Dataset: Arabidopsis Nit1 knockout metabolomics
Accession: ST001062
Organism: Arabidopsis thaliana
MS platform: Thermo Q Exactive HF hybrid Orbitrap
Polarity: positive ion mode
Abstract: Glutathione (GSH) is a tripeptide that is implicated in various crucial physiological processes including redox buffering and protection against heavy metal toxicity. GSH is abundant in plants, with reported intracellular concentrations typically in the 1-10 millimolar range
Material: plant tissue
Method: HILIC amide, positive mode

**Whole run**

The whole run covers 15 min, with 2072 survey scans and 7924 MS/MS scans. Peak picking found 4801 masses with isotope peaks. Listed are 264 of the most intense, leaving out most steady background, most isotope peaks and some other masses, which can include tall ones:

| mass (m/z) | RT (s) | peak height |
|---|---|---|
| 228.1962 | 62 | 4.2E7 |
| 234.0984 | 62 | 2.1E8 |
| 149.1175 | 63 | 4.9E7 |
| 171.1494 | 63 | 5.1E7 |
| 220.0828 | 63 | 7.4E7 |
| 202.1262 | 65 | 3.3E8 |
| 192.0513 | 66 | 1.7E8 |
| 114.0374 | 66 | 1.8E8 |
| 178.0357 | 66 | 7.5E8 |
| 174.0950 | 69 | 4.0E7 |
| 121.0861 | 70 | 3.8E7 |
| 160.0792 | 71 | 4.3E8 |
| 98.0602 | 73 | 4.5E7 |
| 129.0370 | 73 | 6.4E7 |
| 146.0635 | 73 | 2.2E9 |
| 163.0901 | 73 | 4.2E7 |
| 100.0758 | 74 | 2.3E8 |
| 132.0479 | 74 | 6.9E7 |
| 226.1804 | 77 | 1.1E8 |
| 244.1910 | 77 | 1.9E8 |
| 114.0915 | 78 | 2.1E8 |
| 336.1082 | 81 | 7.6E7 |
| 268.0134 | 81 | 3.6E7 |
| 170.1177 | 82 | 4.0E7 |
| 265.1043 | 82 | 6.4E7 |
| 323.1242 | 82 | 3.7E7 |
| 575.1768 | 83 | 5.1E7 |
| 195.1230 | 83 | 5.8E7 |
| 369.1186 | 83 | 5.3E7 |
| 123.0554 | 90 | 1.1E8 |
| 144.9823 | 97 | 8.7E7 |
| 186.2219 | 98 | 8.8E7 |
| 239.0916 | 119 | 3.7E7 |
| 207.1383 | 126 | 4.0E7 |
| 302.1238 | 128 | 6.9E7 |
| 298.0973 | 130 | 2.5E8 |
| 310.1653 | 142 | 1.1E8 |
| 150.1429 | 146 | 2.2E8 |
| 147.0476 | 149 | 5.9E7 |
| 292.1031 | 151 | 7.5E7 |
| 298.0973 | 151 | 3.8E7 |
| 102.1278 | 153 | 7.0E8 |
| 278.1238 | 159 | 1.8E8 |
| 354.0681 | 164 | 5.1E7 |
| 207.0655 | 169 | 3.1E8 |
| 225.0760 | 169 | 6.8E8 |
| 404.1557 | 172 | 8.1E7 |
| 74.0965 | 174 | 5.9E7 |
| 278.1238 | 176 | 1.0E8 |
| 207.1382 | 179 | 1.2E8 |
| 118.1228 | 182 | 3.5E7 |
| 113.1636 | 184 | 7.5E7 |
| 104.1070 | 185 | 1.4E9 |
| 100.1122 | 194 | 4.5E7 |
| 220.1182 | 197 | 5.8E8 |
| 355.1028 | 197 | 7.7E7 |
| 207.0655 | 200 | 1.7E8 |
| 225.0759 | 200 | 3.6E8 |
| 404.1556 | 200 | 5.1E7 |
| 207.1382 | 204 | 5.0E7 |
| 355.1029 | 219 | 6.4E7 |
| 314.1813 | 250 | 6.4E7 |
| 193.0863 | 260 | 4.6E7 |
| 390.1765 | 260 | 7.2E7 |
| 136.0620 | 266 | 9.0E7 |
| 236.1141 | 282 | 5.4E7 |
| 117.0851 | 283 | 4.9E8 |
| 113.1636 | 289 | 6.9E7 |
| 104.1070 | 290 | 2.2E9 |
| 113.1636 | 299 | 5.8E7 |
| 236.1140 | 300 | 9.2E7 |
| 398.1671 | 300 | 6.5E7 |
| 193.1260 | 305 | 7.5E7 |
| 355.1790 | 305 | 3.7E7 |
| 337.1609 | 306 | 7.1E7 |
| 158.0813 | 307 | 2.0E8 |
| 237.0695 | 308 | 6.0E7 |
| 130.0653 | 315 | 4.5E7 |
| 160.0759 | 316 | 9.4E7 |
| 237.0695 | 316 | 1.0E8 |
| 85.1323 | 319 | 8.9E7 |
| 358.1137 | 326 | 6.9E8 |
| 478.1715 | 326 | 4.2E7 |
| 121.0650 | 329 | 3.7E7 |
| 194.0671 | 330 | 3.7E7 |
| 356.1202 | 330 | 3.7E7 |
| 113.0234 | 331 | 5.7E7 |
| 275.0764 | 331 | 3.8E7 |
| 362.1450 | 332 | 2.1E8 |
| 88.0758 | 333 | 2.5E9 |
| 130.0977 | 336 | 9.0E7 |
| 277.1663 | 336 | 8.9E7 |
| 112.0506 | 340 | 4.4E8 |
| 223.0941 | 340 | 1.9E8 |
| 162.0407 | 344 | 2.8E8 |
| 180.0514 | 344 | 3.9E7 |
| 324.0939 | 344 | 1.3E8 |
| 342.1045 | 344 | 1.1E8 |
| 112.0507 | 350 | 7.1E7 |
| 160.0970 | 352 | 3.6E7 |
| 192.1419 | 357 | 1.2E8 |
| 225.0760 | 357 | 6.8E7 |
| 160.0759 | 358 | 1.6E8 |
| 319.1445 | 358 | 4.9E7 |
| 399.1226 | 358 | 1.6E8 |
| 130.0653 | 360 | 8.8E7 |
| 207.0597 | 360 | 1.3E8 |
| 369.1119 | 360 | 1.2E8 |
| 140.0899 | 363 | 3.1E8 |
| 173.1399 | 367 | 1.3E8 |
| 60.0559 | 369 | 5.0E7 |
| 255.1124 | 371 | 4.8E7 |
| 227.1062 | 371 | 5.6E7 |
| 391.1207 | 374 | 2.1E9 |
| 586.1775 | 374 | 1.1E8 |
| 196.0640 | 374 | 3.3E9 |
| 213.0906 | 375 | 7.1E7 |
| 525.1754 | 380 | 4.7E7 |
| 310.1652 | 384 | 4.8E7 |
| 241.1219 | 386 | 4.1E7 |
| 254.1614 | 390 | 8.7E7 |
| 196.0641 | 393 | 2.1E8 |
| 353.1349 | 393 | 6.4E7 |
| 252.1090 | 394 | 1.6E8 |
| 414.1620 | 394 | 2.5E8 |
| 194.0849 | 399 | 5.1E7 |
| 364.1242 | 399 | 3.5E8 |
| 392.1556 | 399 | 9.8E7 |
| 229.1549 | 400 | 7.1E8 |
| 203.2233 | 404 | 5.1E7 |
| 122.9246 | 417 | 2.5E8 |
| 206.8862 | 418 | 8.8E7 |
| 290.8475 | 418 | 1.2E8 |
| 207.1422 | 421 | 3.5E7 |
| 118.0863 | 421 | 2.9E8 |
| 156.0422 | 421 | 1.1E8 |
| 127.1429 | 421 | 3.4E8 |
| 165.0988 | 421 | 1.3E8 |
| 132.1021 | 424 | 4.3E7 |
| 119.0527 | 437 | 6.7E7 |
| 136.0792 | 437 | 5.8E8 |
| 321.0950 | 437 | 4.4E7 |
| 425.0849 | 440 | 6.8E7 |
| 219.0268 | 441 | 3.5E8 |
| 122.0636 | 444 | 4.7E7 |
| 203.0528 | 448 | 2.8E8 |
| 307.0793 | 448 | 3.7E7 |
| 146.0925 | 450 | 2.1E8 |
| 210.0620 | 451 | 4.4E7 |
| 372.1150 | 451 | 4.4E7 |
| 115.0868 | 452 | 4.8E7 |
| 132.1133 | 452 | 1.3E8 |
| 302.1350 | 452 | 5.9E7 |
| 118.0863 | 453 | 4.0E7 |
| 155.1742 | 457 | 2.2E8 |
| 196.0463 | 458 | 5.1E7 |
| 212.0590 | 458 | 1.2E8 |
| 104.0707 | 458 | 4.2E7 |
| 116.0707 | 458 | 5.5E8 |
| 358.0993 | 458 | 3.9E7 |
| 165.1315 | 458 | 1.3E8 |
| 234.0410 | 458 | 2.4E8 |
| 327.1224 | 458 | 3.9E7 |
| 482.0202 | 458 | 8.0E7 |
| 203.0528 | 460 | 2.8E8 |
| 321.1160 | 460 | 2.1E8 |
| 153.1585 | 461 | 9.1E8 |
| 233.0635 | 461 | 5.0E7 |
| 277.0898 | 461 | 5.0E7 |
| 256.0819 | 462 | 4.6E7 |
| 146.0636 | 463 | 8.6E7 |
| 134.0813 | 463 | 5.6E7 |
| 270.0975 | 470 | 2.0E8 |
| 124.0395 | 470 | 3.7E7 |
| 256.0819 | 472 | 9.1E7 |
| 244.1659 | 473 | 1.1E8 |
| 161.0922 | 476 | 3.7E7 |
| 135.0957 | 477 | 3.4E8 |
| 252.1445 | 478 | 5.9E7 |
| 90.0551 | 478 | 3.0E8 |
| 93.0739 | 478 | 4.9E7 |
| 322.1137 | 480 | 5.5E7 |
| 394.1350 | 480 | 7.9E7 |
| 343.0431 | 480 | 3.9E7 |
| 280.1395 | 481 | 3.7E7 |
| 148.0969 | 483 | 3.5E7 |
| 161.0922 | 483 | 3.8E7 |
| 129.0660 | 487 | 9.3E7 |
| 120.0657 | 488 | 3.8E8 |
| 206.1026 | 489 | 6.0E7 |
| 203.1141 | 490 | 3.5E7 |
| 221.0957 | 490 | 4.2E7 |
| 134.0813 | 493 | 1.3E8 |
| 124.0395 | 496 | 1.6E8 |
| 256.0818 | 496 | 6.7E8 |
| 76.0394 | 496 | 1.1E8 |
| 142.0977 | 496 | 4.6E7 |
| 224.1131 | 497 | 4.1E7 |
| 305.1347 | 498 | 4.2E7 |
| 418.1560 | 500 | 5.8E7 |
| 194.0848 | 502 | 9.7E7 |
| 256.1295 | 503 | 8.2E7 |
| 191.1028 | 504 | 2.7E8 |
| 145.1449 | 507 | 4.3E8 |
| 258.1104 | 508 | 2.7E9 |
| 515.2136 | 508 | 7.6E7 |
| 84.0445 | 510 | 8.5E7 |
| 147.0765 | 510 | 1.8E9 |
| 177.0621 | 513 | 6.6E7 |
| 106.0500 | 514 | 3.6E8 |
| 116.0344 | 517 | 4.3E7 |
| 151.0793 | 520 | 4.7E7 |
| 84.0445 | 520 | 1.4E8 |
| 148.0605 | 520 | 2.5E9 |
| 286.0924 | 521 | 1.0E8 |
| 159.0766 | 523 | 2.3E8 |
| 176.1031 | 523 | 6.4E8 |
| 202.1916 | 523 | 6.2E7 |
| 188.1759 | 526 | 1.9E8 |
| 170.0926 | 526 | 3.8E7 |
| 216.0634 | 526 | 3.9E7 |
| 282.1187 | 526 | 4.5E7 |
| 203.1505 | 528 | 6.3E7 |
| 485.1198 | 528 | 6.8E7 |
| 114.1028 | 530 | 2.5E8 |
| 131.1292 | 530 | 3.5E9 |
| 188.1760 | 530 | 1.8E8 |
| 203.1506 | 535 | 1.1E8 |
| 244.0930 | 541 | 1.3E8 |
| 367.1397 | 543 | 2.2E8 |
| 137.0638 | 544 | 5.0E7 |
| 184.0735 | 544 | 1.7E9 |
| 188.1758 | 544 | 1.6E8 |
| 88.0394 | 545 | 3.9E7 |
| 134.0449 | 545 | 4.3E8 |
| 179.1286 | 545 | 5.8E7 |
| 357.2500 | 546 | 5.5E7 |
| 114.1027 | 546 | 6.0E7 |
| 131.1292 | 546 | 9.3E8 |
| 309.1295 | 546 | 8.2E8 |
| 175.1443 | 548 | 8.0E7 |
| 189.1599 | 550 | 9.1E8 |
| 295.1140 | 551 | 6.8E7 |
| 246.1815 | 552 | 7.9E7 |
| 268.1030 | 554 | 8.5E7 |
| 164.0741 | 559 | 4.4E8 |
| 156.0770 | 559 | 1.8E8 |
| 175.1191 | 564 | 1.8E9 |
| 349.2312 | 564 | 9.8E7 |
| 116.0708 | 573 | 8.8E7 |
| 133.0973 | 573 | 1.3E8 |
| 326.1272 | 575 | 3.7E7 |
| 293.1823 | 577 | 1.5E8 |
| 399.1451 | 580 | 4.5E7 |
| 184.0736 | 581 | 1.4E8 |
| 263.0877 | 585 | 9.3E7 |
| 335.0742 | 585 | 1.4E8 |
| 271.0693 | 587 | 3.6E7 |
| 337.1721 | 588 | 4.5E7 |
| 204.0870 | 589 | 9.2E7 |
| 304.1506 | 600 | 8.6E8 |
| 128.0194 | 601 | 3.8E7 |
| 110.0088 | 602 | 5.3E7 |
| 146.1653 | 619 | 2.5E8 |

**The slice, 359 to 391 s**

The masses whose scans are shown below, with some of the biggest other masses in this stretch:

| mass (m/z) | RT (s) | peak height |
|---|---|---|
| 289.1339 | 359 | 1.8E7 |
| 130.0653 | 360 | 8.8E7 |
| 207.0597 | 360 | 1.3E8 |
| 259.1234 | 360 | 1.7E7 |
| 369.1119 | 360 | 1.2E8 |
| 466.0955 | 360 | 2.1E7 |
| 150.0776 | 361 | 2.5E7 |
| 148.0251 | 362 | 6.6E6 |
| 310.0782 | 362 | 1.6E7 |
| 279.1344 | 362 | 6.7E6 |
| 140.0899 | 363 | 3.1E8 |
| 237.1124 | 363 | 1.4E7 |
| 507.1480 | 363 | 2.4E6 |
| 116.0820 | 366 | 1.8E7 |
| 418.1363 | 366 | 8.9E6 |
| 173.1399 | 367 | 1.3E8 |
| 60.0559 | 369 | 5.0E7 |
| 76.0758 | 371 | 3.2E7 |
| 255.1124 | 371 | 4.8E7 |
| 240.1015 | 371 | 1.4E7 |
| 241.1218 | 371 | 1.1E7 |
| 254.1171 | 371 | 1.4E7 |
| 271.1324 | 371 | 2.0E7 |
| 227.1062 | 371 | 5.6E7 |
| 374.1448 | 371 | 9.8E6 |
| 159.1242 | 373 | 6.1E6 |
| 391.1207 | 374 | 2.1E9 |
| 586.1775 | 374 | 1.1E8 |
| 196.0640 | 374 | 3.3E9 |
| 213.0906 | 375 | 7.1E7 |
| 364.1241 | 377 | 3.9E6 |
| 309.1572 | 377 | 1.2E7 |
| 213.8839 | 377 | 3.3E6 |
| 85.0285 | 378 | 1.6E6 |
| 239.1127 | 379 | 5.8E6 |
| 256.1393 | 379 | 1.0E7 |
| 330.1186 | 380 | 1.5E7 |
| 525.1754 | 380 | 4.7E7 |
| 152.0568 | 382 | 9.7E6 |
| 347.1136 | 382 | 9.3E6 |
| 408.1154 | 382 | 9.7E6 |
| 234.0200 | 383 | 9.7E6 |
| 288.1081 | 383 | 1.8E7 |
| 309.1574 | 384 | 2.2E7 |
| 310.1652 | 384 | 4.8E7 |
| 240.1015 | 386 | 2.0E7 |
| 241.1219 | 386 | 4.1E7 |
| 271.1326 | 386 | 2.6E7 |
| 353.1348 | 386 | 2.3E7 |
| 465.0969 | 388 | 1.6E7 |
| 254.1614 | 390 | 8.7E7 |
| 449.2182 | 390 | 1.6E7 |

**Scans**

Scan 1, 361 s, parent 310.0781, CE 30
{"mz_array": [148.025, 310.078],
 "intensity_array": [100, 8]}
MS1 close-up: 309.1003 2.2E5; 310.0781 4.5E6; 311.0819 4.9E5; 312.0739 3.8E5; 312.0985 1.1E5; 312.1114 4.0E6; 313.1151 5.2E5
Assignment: Best ion formula, uncertain: C11H20NO5S2+.
Assigned peaks: 310.078 precursor; 148.025 C5H10NS2+
Ranked candidates for C11H19NO5S2 [M+H]+: 12% CSC=CCC(=N)SC1OC(CO)C(O)C(O)C1O (in silico); 88% something else

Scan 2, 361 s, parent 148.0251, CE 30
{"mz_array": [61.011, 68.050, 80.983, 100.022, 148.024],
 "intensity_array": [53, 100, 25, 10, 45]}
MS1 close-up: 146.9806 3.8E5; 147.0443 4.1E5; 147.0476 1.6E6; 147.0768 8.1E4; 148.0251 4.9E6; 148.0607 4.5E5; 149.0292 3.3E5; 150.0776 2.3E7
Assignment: Elutes with scan 1, whose fragments include this mass, so it may be a piece formed before the scan. Going by this scan only: Ion formula C5H10NS2+; adduct and structure open.
Assigned peaks: 148.024 precursor; 100.022 C4H6NS+ (CH4S lost); 80.983 CH5S2+ (C4H5N lost); 68.050 C4H6N+ (CH4S2 lost); 61.011 C2H5S+ (C3H5NS lost)

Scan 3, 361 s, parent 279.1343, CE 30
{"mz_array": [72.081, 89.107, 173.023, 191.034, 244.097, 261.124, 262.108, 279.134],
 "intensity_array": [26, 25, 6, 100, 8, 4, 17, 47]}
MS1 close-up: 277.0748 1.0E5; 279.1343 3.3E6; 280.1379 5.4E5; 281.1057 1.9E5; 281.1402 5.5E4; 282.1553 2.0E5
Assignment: C14H19N2O4+; most likely C14H18N2O4 as [M+H]+. No structure assigned. Likely class: Cinnamic acids and derivatives.
Assigned peaks: 279.134 precursor; 262.108 C14H16NO4+ (NH3 lost); 261.124 C14H17N2O3+ (H2O lost); 244.097 C14H14NO3+ (H2O + NH3 lost); 191.034 C10H7O4+ (C4H12N2 lost); 89.107 C4H13N2+; 72.081 C4H10N+
Ranked candidates for C14H18N2O4 [M+H]+: 12% NCCCCNC(=O)C=Cc1ccc(O)c(C(=O)O)c1 (in silico); 88% something else

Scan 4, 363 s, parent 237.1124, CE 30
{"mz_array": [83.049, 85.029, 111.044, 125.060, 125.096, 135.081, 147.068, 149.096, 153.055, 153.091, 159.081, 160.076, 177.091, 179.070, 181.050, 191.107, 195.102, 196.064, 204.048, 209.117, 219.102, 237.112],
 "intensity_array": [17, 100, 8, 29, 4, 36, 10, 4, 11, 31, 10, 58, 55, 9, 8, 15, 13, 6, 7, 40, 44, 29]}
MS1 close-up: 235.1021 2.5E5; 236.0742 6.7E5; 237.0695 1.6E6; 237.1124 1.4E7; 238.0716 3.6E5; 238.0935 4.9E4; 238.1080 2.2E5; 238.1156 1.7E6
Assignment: Ion formula C13H17O4+; adduct and structure open.
Assigned peaks: 237.112 precursor; 219.102 C13H15O3+ (H2O lost); 209.117 C12H17O3+ (CO lost); 195.102 C11H15O3+ (C2H2O lost); 191.107 C12H15O2+ (CH2O2 lost); 181.050 C9H9O4+ (C4H8 lost); 179.070 C10H11O3+ (C3H6O lost); 177.091 C11H13O2+ (C2H4O2 lost); 159.081 C11H11O+ (C2H6O3 lost); 153.091 C9H13O2+ (C4H4O2 lost); 153.055 C8H9O3+ (C5H8O lost); 135.081 C9H11O+; 125.060 C7H9O2+; 111.044 C6H7O2+; 85.029 C4H5O2+; 83.049 C5H7O+

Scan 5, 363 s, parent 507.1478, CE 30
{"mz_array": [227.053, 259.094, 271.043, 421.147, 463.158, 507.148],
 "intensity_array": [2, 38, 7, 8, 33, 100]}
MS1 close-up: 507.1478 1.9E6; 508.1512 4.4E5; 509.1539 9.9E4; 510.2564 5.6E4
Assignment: C22H28NaO12+; most likely C22H28O12 as [M+Na]+. No structure assigned.
Assigned peaks: 507.148 precursor; 463.158 C21H28NaO10+ (CO2 lost); 421.147 C19H26NaO9+ (C3H2O3 lost); 271.043 C9H12NaO8+; 259.094 C13H16NaO4+; 227.053 C8H12NaO6+

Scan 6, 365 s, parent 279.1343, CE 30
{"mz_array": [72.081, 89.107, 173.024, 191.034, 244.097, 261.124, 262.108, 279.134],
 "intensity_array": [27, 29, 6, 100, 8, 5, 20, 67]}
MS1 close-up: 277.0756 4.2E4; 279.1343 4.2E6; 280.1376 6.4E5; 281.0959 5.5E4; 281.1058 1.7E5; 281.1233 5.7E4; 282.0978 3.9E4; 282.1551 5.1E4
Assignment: C14H19N2O4+; most likely C14H18N2O4 as [M+H]+. No structure assigned. Likely class: Cinnamic acids and derivatives.
Assigned peaks: 279.134 precursor; 262.108 C14H16NO4+ (NH3 lost); 261.124 C14H17N2O3+ (H2O lost); 244.097 C14H14NO3+ (H2O + NH3 lost); 191.034 C10H7O4+ (C4H12N2 lost); 89.107 C4H13N2+; 72.081 C4H10N+
Ranked candidates for C14H18N2O4 [M+H]+: 12% NCCCCNC(=O)C=Cc1ccc(O)c(C(=O)O)c1 (in silico); 88% something else

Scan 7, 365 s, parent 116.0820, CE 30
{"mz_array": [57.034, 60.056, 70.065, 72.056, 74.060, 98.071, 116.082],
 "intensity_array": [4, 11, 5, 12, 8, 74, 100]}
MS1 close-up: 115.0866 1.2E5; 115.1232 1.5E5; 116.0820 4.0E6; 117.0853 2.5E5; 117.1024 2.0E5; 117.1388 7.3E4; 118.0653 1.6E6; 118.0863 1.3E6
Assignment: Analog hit: 3-Guanidinopropionic acid | N=C(N)NCCC(=O)O | [M+H]+ | delta -15.9949 | -O. 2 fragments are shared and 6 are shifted. Ion C4H10N3O+, neutral C4H9N3O. The formula is firmer than the structure.
Assigned peaks: 116.082 precursor; 98.071 C4H8N3+ (H2O lost); 74.060 C3H8NO+ (CH2N2 lost); 57.034 C3H5O+ (CH5N3 lost)

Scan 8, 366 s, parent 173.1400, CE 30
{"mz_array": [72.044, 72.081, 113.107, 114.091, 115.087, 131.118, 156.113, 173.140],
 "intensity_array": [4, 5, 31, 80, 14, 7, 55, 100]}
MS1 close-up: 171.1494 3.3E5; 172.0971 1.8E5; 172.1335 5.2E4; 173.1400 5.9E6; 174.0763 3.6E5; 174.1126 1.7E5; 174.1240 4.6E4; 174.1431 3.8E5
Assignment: Neutral formula C7H16N4O ([M+H]+); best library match Acetylagmatine, SMILES C(CCN=C(N)N)CNC(C)=O.
Assigned peaks: 173.140 precursor; 156.113 C7H14N3O+ (NH3 lost); 131.118 C6H15N2O+ (CH2N2 lost); 115.087 C5H11N2O+ (C2H6N2 lost); 114.091 C6H12NO+ from *CCCCNC(C)=O; 113.107 C6H13N2+ (CH4N2O lost)

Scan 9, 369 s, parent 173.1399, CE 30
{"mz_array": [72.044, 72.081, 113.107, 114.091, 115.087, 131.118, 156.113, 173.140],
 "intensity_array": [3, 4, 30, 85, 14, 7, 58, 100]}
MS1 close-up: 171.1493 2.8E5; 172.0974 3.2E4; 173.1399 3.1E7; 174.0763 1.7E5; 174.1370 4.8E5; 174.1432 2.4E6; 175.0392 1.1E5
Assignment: [M+H]+, C7H16N4O, N(CCCCNC(C)=O)=C(N)N, Acetylagmatine [level 2].
Assigned peaks: 173.140 precursor; 156.113 C7H14N3O+ (NH3 lost); 131.118 C6H15N2O+ (CH2N2 lost); 115.087 C5H11N2O+ (C2H6N2 lost); 114.091 C6H12NO+ from *CCCCNC(C)=O; 113.107 C6H13N2+ (CH4N2O lost)

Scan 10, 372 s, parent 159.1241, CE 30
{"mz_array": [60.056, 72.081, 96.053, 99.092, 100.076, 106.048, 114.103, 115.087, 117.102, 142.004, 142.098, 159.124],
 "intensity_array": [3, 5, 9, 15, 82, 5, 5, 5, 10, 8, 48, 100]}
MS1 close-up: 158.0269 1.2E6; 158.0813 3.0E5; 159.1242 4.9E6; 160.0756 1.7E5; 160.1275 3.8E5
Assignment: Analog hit: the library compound | CCCC(=O)NCCCCN=C(N)N | [M+H]+ | delta -42.0470 | -C3H6. (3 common, 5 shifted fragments) Ion C6H15N4O+, neutral C6H14N4O. The scaffold is a hypothesis.
Assigned peaks: 159.124 precursor; 142.098 C6H12N3O+ (NH3 lost); 117.102 C5H13N2O+ (CH2N2 lost); 115.087 C5H11N2O+ (CH4N2 lost); 114.103 C5H12N3+ (CH3NO lost); 100.076 C5H10NO+ (CH5N3 lost); 99.092 C5H11N2+ (CH4N2O lost); 72.081 C4H10N+ (C2H5N3O lost)

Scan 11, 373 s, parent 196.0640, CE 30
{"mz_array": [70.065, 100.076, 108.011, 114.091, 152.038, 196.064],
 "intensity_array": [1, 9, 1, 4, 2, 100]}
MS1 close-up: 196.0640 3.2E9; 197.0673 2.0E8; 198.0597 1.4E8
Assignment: Putatively MES (C6H13NO4S, [M+H]+): O=S(=O)(O)CCN1CCOCC1. (Oxazinanes).
Assigned peaks: 196.064 precursor; 152.038 C4H10NO3S+ (C2H4O lost); 114.091 C6H12NO+ from *CCN1CCOCC1; 108.011 C2H6NO2S+ (C4H8O2 lost); 100.076 C5H10NO+ methylene-morpholinium; 70.065 C4H8N+

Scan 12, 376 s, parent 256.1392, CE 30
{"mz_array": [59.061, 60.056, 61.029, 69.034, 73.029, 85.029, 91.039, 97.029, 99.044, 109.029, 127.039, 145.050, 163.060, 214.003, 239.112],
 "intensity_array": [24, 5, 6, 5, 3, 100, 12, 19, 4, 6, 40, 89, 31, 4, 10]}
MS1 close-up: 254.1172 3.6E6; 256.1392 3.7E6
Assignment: [M+NH4]+ of C9H18O7; a weak lead is 2-Hydroxypropyl beta-D-glucopyranoside, CC(O)COC1OC(CO)C(O)C(O)C1O or something close to it. Likely class: Organooxygen compounds.
Assigned peaks: 239.112 C9H19O7+ (NH3 lost); 163.060 C6H11O5+; 145.050 C6H9O4+; 127.039 C6H7O3+; 109.029 C6H5O2+; 99.044 C5H7O2+; 97.029 C5H5O2+; 91.039 C3H7O3+; 85.029 C4H5O2+; 69.034 C4H5O+; 61.029 C2H5O2+
Ranked candidates for C9H18O7 [M+NH4]+: 24% 2-Hydroxypropyl beta-D-glucopyranoside, CC(O)COC1OC(CO)C(O)C(O)C1O; 76% something else

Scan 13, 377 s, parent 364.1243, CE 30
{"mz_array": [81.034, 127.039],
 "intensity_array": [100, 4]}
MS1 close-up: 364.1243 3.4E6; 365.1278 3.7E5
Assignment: Ion formula C14H22NO10+; adduct and structure open. Likely class: Organooxygen compounds.
Assigned peaks: 127.039 C6H7O3+; 81.034 C5H5O+

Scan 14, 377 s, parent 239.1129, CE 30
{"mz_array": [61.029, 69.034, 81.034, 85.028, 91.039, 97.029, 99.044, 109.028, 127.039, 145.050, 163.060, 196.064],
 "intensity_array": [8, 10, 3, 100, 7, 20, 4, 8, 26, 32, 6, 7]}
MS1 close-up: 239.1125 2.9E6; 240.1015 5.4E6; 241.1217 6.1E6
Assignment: Elutes with scan 12, and together they fit one molecule, C9H18O7, as [M+NH4]+ there and [M+H]+ here. So this ion is probably C9H19O7+.
Assigned peaks: 163.060 C6H11O5+ (C3H8O2 lost); 145.050 C6H9O4+; 127.039 C6H7O3+; 109.028 C6H5O2+; 99.044 C5H7O2+; 97.029 C5H5O2+; 91.039 C3H7O3+; 85.028 C4H5O2+; 69.034 C4H5O+; 61.029 C2H5O2+

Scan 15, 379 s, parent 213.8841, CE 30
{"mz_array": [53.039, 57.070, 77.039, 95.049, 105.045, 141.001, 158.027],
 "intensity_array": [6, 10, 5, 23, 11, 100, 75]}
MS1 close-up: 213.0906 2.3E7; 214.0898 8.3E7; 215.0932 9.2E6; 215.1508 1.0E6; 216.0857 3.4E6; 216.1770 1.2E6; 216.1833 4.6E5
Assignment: Not annotated.

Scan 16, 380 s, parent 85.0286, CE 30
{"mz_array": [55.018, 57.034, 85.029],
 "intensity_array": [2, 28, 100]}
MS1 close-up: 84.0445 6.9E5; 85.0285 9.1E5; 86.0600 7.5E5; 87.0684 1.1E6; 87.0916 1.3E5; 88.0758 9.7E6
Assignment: C4H5O2+; most likely C4H4O2 as [M+H]+. No structure assigned.
Assigned peaks: 85.029 precursor; 57.034 C3H5O+ (CO lost); 55.018 C3H3O+ (CH2O lost)
Ranked candidates for C4H6O3 [M+H-H2O]+: 11% T-HCA, O=C(O)C=CCO; 89% something else

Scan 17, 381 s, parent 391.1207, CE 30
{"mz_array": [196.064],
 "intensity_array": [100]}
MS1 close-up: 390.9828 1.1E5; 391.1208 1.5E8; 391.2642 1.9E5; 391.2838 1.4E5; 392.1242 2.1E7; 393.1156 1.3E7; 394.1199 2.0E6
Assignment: Elutes with scan 11, and together they fit one molecule, C6H13NO4S, as [M+H]+ there and [2M+H]+ here. [2M+H]+ of C6H13NO4S, probably MES, O=S(=O)(O)CCN1CCOCC1. This ion alone may not settle the call.
Assigned peaks: 196.064 C6H14NO4S+

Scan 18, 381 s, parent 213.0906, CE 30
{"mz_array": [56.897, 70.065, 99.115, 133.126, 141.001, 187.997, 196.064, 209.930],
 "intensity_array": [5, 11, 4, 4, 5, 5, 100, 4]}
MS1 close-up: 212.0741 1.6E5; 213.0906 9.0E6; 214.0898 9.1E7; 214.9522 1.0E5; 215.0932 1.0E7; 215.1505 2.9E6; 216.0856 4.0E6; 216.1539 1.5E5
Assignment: Comes out with scan 11, and together they fit one molecule, C6H13NO4S, as [M+H]+ there and [M+NH4]+ here. The ion is then C6H17N2O4S+.
Assigned peaks: 196.064 C6H14NO4S+ (NH3 lost); 70.065 C4H8N+

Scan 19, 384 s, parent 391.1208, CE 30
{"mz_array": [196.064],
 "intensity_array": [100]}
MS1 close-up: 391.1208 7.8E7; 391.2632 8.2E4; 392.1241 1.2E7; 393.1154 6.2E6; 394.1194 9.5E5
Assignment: Appears at about the same time as scan 11, and together they fit one molecule, C6H13NO4S, as [M+H]+ there and [2M+H]+ here. [2M+H]+ of C6H13NO4S, probably MES, O=S(=O)(O)CCN1CCOCC1. This ion alone may not settle the call.
Assigned peaks: 196.064 C6H14NO4S+

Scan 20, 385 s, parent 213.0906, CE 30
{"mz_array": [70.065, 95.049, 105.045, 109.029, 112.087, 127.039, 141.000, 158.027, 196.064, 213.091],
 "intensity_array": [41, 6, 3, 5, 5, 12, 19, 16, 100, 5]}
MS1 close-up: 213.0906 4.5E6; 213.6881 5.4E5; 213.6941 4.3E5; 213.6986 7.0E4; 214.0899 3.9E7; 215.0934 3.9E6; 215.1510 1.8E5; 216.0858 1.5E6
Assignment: Elutes with scan 11, and the two masses fit one molecule, C6H13NO4S, as [M+H]+ there and [M+NH4]+ here. The ion is then C6H17N2O4S+.
Assigned peaks: 213.091 precursor; 196.064 C6H14NO4S+ (NH3 lost); 109.029 C6H5O2+; 95.049 C6H7O+; 70.065 C4H8N+

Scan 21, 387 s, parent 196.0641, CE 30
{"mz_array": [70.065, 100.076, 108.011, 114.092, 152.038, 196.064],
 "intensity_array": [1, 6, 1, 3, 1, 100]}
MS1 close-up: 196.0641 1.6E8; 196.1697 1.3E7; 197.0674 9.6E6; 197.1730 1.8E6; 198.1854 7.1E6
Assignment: [M+H]+, C6H13NO4S, O=S(=O)(O)CCN1CCOCC1, MES [level 2]. Compound class: Organoheterocyclic compounds / Oxazinanes.
Assigned peaks: 196.064 precursor; 152.038 C4H10NO3S+ (C2H4O lost); 114.092 C6H12NO+ from *CCN1CCOCC1; 108.011 C2H6NO2S+ (C4H8O2 lost); 100.076 C5H10NO+ methylene-morpholinium; 70.065 C4H8N+

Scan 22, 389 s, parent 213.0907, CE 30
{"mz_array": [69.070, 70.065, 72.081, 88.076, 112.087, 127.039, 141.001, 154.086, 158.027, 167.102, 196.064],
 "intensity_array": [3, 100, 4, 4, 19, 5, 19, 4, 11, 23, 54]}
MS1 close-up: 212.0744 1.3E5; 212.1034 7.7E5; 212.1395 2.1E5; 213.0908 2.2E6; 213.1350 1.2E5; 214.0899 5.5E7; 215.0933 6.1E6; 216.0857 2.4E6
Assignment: This mass peaks at the same time as that of scan 11, and together they fit one molecule, C6H13NO4S, as [M+H]+ there and [M+NH4]+ here. That would make the ion C6H17N2O4S+.
Assigned peaks: 196.064 C6H14NO4S+ (NH3 lost); 88.076 C4H10NO+; 72.081 C4H10N+; 70.065 C4H8N+
Ranked candidates: 26% MES, O=S(=O)(O)CCN1CCOCC1 as [M+NH4]+; 3% NCCC(O)CNCCS(=O)(=O)O as [M+H]+ (in silico); 3% NCCCNCC(O)CS(=O)(=O)O as [M+H]+ (in silico); 68% something else

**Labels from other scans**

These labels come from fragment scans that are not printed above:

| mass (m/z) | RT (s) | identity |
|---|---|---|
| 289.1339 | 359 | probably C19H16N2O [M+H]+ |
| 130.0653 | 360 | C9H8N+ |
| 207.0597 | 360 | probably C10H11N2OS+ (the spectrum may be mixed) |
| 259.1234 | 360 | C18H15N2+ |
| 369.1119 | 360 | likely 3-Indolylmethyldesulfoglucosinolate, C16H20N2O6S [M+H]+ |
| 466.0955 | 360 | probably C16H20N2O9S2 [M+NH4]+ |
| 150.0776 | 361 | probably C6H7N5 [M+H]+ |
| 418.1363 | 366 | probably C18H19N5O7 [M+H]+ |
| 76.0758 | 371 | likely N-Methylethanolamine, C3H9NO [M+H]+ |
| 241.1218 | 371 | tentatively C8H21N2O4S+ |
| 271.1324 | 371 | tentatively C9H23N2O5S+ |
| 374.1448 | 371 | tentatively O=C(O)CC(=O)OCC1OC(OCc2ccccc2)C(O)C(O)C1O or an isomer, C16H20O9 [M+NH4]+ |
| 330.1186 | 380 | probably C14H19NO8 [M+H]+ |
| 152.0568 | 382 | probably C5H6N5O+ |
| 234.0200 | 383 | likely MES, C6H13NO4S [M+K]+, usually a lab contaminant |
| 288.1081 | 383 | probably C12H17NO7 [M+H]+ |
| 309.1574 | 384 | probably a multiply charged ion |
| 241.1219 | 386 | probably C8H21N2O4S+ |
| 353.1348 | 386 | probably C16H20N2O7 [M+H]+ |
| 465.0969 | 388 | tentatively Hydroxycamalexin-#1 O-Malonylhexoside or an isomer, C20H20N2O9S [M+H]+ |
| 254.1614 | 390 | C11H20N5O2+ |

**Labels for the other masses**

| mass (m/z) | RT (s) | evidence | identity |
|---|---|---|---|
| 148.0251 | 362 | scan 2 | C5H10NS2+ |
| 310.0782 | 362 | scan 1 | tentatively C11H20NO5S2+ |
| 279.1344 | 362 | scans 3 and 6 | probably C14H18N2O4 [M+H]+ |
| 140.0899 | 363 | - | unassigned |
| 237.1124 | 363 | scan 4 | C13H17O4+ |
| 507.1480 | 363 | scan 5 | probably C22H28O12 [M+Na]+ |
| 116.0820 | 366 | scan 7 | probably C4H9N3O [M+H]+ |
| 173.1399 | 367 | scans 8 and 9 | putatively Acetylagmatine, C7H16N4O [M+H]+ |
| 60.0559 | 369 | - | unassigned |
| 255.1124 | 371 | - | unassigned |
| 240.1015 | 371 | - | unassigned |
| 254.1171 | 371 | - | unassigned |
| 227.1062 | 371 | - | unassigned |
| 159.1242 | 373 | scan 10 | probably C6H14N4O [M+H]+ |
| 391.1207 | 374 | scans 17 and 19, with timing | probably [2M+H]+ of the molecule that gives 196.0640 (putatively MES), usually a lab contaminant |
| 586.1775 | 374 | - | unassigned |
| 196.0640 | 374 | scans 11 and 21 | putatively MES, C6H13NO4S [M+H]+, usually a lab contaminant |
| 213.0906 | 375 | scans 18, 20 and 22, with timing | probably [M+NH4]+ of the molecule that gives 196.0640 (putatively MES), usually a lab contaminant |
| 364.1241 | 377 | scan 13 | C14H22NO10+ |
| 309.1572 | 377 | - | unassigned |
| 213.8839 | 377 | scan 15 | unassigned |
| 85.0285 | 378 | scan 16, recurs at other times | probably C4H4O2 [M+H]+ (perhaps background, or a peak's tail) |
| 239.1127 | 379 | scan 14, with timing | probably [M+H]+ of the molecule that gives 256.1393 (tentatively 2-Hydroxypropyl beta-D-glucopyranoside or an isomer) |
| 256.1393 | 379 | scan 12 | tentatively 2-Hydroxypropyl beta-D-glucopyranoside or an isomer, C9H18O7 [M+NH4]+ |
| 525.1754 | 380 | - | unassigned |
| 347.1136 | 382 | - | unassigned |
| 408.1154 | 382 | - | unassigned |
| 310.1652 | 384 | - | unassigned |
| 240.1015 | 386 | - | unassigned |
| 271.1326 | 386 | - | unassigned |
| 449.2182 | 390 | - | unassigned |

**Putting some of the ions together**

- At 374 s, 3 masses probably come from one molecule, putatively MES (C6H13NO4S), usually a lab contaminant: 196.0640 [M+H]+, 213.0906 [M+NH4]+ and 391.1207 [2M+H]+.
- At 379 s, 2 masses probably come from one molecule, tentatively 2-Hydroxypropyl beta-D-glucopyranoside or an isomer (C9H18O7): 256.1393 [M+NH4]+ and 239.1127 [M+H]+.